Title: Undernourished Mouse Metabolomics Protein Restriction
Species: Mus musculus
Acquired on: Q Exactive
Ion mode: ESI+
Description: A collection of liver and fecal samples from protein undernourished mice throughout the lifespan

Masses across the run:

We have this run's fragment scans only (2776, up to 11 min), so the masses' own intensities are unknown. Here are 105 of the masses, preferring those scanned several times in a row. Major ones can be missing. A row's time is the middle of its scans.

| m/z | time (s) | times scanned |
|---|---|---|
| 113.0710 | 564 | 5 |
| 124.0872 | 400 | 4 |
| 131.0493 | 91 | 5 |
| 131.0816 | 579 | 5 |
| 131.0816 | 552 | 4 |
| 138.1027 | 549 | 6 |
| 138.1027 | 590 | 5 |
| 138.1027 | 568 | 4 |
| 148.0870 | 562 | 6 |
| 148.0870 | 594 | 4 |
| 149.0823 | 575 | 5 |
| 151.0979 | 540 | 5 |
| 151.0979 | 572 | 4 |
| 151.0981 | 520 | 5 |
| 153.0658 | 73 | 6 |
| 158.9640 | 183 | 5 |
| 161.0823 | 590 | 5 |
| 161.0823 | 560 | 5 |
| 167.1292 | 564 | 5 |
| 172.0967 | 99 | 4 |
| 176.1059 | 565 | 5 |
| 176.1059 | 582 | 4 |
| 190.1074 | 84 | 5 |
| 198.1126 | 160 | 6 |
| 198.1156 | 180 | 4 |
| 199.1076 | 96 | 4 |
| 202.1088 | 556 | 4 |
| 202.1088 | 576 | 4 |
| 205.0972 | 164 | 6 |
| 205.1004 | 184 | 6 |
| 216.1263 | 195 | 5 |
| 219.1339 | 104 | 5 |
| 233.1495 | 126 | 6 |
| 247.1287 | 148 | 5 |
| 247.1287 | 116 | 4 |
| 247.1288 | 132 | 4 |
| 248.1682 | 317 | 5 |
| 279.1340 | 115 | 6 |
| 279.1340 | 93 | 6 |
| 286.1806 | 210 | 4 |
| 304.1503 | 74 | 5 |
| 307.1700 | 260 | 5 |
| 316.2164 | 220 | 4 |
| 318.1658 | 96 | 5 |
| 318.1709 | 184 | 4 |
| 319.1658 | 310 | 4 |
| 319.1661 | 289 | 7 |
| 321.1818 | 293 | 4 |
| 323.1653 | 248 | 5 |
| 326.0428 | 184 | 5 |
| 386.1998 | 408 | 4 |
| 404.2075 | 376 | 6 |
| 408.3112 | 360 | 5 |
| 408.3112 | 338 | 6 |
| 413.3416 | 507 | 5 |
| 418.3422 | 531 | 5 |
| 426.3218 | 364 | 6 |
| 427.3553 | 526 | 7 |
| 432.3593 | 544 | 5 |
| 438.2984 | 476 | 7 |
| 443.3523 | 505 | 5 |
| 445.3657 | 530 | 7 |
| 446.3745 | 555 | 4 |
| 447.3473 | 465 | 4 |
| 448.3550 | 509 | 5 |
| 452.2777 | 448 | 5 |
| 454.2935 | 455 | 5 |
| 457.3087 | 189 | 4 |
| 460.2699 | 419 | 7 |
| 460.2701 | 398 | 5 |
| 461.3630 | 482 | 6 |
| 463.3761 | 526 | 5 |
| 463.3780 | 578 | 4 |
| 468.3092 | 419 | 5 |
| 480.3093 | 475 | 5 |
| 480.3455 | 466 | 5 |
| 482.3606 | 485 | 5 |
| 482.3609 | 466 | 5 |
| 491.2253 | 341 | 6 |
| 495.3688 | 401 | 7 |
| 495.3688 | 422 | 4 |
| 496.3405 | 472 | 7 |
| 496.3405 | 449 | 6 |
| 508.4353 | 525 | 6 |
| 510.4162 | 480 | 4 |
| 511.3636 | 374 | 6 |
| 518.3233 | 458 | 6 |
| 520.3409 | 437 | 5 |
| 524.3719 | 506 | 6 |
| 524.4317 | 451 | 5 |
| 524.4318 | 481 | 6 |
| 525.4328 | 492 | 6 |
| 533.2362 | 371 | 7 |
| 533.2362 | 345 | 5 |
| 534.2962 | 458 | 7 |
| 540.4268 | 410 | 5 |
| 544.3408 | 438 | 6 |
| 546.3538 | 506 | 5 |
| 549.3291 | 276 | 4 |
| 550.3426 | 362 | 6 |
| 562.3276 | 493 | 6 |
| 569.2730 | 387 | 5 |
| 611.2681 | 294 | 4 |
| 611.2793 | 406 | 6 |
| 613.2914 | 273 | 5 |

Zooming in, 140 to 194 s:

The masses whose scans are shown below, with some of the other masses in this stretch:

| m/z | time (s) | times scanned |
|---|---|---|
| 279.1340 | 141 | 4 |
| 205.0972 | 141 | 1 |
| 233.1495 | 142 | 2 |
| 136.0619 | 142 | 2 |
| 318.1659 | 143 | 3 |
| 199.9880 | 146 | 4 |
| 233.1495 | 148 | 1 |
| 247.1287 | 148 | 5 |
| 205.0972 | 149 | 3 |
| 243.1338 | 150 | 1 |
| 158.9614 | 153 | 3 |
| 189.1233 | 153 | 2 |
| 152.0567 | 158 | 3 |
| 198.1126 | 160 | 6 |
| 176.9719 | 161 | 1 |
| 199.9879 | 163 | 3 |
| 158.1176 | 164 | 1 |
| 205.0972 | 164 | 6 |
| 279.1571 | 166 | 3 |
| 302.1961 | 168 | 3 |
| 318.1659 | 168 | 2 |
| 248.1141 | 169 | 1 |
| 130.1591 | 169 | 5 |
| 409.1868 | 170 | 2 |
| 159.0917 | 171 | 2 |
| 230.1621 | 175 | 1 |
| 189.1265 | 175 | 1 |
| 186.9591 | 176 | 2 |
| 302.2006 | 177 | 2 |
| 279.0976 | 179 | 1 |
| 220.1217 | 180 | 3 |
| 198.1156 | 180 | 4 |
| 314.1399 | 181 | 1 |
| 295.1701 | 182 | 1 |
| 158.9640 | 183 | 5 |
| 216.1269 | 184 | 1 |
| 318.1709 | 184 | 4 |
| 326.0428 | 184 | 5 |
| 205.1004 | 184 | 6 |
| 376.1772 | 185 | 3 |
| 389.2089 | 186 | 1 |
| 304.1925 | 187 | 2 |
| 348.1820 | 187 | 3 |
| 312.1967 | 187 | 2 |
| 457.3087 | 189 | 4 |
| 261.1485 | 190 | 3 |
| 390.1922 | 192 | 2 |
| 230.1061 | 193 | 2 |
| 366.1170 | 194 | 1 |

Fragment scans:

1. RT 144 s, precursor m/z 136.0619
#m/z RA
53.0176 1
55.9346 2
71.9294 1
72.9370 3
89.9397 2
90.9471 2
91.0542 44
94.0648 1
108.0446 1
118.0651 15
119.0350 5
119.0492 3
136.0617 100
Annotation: Composition C5H6N5+; not identified further.

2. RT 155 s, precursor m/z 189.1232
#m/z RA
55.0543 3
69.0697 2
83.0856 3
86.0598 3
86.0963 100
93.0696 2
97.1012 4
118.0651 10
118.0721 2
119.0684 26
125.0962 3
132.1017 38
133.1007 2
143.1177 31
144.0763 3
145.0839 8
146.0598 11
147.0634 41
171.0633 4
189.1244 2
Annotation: [M+H]+ of C8H16N2O3; a weak lead is Gly-Ile, CCC(C)C(NC(=O)CN)C(=O)O or something close to it. Confidence 0.58. Class: Carboxylic acids and derivatives.
Peaks:
- 86.0963 = C5H12N+ (loss of C3H5NO3)
- 118.0651 = C8H8N+
- 132.1017 = C6H14NO2+ (loss of C2H3NO)
- 143.1177 = C7H15N2O+ (loss of CH2O2)
- 189.1244 = C8H17N2O3+ precursor

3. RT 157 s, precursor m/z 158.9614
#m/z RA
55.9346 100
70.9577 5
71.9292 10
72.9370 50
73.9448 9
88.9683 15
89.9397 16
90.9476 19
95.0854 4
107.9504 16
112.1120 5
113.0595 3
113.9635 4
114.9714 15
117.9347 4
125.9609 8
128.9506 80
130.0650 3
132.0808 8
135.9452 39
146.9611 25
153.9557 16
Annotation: Likely salt cluster ion. Confidence 0.80.

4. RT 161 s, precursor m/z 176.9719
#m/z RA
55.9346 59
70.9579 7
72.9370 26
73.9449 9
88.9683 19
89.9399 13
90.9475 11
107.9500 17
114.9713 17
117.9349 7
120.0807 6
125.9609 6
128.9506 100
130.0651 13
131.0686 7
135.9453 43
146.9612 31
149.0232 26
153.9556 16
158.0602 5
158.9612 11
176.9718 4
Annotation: Likely inorganic or metal-containing ion. Confidence 0.80.

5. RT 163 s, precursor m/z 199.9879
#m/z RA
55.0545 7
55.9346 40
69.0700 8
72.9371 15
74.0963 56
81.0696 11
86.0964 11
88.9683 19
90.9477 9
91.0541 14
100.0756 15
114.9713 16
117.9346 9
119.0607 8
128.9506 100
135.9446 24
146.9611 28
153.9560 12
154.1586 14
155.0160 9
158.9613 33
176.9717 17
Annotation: Likely inorganic or metal-containing ion. Confidence 0.80.

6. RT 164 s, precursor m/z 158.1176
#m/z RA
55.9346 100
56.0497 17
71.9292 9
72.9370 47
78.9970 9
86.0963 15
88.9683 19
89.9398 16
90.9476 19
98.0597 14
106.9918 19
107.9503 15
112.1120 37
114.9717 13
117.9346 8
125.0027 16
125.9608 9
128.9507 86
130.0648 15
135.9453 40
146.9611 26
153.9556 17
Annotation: Composition C8H16NO2+; not identified further. A better scan would help confirm this. Some main peaks are unassigned, so the spectrum may be mixed.

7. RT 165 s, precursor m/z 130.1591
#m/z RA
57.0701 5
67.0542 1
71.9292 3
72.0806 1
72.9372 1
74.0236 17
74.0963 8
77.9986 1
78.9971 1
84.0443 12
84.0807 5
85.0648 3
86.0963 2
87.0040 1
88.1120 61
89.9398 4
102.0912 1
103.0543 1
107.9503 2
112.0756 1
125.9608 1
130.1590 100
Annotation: Ion formula probably C8H20N+. Confidence 0.86. Class: Organonitrogen compounds.
Peaks:
- 57.0701 = C4H9+ (loss of C4H11N)
- 74.0963 = C4H12N+ (loss of C4H8)
- 88.1120 = C5H14N+ (loss of C3H6)
- 130.1590 = C8H20N+ precursor

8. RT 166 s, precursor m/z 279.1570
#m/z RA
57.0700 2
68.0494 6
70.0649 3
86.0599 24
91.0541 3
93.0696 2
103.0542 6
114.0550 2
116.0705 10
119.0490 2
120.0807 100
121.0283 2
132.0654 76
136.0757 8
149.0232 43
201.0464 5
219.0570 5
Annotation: Small ions: 120.0807 C8H10N+, 116.0705 C5H10NO2+, 86.0599 C4H8NO+, 68.0494 C4H6N+. Often a marker: 120.0807 (phenylalanine immonium); isomers are possible.

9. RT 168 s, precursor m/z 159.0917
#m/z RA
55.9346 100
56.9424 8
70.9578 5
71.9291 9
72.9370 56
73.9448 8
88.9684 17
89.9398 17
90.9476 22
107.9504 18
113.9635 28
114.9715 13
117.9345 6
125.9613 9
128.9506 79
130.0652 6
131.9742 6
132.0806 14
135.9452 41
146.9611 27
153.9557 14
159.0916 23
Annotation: Likely inorganic or metal-containing ion. Confidence 0.80.

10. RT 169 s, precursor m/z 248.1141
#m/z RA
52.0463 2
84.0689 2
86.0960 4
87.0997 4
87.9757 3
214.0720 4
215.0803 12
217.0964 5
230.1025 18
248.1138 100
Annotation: Ion formula probably C11H14N5O2+. A better scan would help confirm this.

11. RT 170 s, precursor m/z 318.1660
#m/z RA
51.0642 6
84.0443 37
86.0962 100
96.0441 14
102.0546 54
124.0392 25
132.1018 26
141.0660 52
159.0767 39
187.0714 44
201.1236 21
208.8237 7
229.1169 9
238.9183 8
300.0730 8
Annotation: [M+H]+ of C13H23N3O6; a weak lead is Gly-Glu-Leu, CC(C)CC(NC(=O)C(CCC(=O)O)NC(=O)CN)C(=O)O or something close to it. Confidence 0.51. Class: Carboxylic acids and derivatives.
Peaks:
- 84.0443 = C4H6NO+
- 86.0962 = C5H12N+
- 96.0441 = C5H6NO+
- 102.0546 = C4H8NO2+
- 124.0392 = C6H6NO2+ (loss of C7H18N2O4)
- 132.1018 = C6H14NO2+ (loss of C7H10N2O4)
- 141.0660 = C6H9N2O2+ (loss of C7H15NO4)
- 159.0767 = C6H11N2O3+ (loss of C7H13NO3)
- 187.0714 = C7H11N2O4+ (loss of C6H13NO2)
- 201.1236 = C9H17N2O3+ (loss of C4H7NO3)
Chance of each structure for C13H23N3O6 [M+H]+:
- Gly-Glu-Leu, CC(C)CC(NC(=O)C(CCC(=O)O)NC(=O)CN)C(=O)O, p=33%
- Gly-Glu-Ile, CCC(C)C(NC(=O)C(CCC(=O)O)NC(=O)CN)C(=O)O, p=9%
- not listed, p=58%

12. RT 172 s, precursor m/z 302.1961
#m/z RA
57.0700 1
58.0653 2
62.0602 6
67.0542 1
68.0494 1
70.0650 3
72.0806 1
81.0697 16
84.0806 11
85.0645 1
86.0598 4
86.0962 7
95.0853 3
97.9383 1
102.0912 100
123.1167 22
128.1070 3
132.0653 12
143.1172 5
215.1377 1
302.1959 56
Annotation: [M+H]+ of C15H27NO5; best candidate, uncertain: CC1(C)CC(OC(=O)CCC(=O)O)CC(C)(C)N1CCO. Confidence 0.55.
Peaks:
- 62.0602 = C2H8NO+
- 81.0697 = C6H9+
- 84.0806 = C5H10N+
- 86.0962 = C5H12N+
- 102.0912 = C5H12NO+
- 123.1167 = C9H15+ (loss of C6H13NO5)
- 132.0653 = C5H10NO3+ (loss of C10H18O2)
- 302.1959 = C15H28NO5+ precursor
Chance of each structure for C15H27NO5 [M+H]+:
- CC1(C)CC(OC(=O)CCC(=O)O)CC(C)(C)N1CCO, p=55%
- CC1(C)CC(O)CC(C)(C)N1CCOC(=O)CCC(=O)O, p=7%
- CCON1C(C)(C)CC(OC(=O)CCC(=O)O)CC1(C)C, p=3%
- not listed, p=35%

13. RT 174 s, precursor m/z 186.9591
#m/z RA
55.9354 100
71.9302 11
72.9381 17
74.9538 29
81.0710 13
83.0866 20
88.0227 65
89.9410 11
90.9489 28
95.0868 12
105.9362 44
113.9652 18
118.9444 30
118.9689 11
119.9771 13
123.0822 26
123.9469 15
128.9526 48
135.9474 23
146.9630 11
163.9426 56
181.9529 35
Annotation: Likely inorganic or metal-containing ion. Confidence 0.80.

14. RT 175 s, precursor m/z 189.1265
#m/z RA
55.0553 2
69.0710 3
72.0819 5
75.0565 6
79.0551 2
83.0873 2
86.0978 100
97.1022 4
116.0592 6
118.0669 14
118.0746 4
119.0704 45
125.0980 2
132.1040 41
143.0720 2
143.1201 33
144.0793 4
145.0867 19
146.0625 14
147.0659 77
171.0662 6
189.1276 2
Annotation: Losses from the precursor: CH2O2 to 143.1201.

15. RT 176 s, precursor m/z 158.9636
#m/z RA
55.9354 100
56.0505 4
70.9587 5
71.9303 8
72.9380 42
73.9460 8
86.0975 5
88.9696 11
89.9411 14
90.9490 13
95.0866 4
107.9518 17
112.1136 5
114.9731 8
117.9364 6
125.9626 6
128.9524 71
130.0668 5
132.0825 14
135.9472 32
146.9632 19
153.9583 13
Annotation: Likely salt cluster ion. Confidence 0.80.

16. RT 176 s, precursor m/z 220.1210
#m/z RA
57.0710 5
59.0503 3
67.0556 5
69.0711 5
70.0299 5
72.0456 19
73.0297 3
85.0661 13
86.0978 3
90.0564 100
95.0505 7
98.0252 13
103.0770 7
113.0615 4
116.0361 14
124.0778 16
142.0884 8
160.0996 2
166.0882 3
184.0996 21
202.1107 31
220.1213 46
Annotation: Losses from the precursor: H2O to 202.1107, 2 H2O to 184.0996.

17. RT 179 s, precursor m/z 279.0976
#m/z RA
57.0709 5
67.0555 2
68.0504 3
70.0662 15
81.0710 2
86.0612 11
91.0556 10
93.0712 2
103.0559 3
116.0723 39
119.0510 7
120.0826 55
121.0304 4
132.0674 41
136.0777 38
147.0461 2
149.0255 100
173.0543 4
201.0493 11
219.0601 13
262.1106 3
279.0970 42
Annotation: Ion formula probably C13H15N2O5+. This spectrum alone may not be enough to confirm it.

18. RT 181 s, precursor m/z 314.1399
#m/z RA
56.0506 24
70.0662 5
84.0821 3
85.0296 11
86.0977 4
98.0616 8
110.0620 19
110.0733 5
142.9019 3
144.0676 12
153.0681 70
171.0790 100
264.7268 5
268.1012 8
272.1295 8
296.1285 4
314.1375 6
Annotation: Ion formula probably C18H20NO4+.

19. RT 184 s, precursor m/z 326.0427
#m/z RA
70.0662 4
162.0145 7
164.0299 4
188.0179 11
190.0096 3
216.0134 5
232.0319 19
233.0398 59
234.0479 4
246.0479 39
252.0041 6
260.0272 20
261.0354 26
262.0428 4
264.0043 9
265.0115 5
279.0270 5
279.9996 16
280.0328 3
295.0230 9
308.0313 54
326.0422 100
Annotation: Losses from the precursor: H2O to 308.0313, C2H6O to 279.9996.

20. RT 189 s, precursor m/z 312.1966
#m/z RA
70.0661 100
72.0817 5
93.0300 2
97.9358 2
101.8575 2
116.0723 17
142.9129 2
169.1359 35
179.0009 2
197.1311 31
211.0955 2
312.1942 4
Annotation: Ion formula probably C20H26NO2+. May be an in-source fragment. Confidence 0.74.
Peaks:
- 70.0661 = C4H8N+
- 72.0817 = C4H10N+
- 312.1942 = C20H26NO2+ precursor

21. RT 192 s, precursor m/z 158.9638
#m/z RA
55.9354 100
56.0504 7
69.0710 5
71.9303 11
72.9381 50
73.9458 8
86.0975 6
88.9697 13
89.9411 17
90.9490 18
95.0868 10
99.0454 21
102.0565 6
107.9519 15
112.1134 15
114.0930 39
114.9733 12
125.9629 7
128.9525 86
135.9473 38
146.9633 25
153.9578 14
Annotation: Likely salt cluster ion. Confidence 0.80.

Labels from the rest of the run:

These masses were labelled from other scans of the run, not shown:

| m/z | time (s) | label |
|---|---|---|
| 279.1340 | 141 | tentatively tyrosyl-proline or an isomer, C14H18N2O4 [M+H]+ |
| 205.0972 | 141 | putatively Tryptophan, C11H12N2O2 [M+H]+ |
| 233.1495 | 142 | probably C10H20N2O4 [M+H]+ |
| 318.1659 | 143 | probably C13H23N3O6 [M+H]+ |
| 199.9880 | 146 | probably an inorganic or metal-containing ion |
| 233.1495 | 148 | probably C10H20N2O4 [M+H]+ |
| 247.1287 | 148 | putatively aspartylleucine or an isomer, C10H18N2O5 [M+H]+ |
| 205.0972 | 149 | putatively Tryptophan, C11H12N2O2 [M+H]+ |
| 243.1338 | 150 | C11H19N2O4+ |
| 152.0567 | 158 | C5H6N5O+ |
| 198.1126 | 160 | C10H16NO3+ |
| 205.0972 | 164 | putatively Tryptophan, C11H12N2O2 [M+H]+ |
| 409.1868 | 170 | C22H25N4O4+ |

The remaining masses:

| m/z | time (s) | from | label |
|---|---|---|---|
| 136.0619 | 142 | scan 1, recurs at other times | probably C5H6N5+ (perhaps background, or a peak's tail) |
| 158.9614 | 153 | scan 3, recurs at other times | probably a salt cluster ion (perhaps background, or a peak's tail) |
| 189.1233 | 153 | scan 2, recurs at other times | tentatively Gly-Ile or an isomer, C8H16N2O3 [M+H]+ (perhaps background, or a peak's tail) |
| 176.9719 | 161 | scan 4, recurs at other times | probably an inorganic or metal-containing ion (perhaps background, or a peak's tail) |
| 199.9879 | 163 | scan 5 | probably an inorganic or metal-containing ion |
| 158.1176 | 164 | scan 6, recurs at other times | probably C8H16NO2+ (the spectrum may be mixed) (perhaps background, or a peak's tail) |
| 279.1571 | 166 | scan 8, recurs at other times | not assigned (perhaps background, or a peak's tail) |
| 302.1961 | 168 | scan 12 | tentatively CC1(C)CC(OC(=O)CCC(=O)O)CC(C)(C)N1CCO, C15H27NO5 [M+H]+, usually a lab contaminant |
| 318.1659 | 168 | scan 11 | tentatively Gly-Glu-Leu or an isomer, C13H23N3O6 [M+H]+ |
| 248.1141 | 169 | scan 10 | tentatively C11H14N5O2+ |
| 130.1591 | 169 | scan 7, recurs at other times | tentatively C8H20N+ (perhaps background, or a peak's tail) |
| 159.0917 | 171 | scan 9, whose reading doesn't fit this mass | not assigned |
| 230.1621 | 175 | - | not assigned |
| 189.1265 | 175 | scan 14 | not assigned |
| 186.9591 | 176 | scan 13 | probably an inorganic or metal-containing ion |
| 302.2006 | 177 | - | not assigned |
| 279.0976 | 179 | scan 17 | tentatively C13H15N2O5+ |
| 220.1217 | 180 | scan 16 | not assigned |
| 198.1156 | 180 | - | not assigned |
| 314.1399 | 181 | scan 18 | tentatively C18H20NO4+ |
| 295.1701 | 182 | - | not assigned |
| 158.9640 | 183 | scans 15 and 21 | probably a salt cluster ion |
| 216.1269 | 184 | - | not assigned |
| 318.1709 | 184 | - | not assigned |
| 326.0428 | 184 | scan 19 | not assigned |
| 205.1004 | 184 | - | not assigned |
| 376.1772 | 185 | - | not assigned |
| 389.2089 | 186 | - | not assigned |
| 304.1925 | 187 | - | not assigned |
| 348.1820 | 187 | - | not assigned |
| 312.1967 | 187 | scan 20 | tentatively C20H26NO2+ |
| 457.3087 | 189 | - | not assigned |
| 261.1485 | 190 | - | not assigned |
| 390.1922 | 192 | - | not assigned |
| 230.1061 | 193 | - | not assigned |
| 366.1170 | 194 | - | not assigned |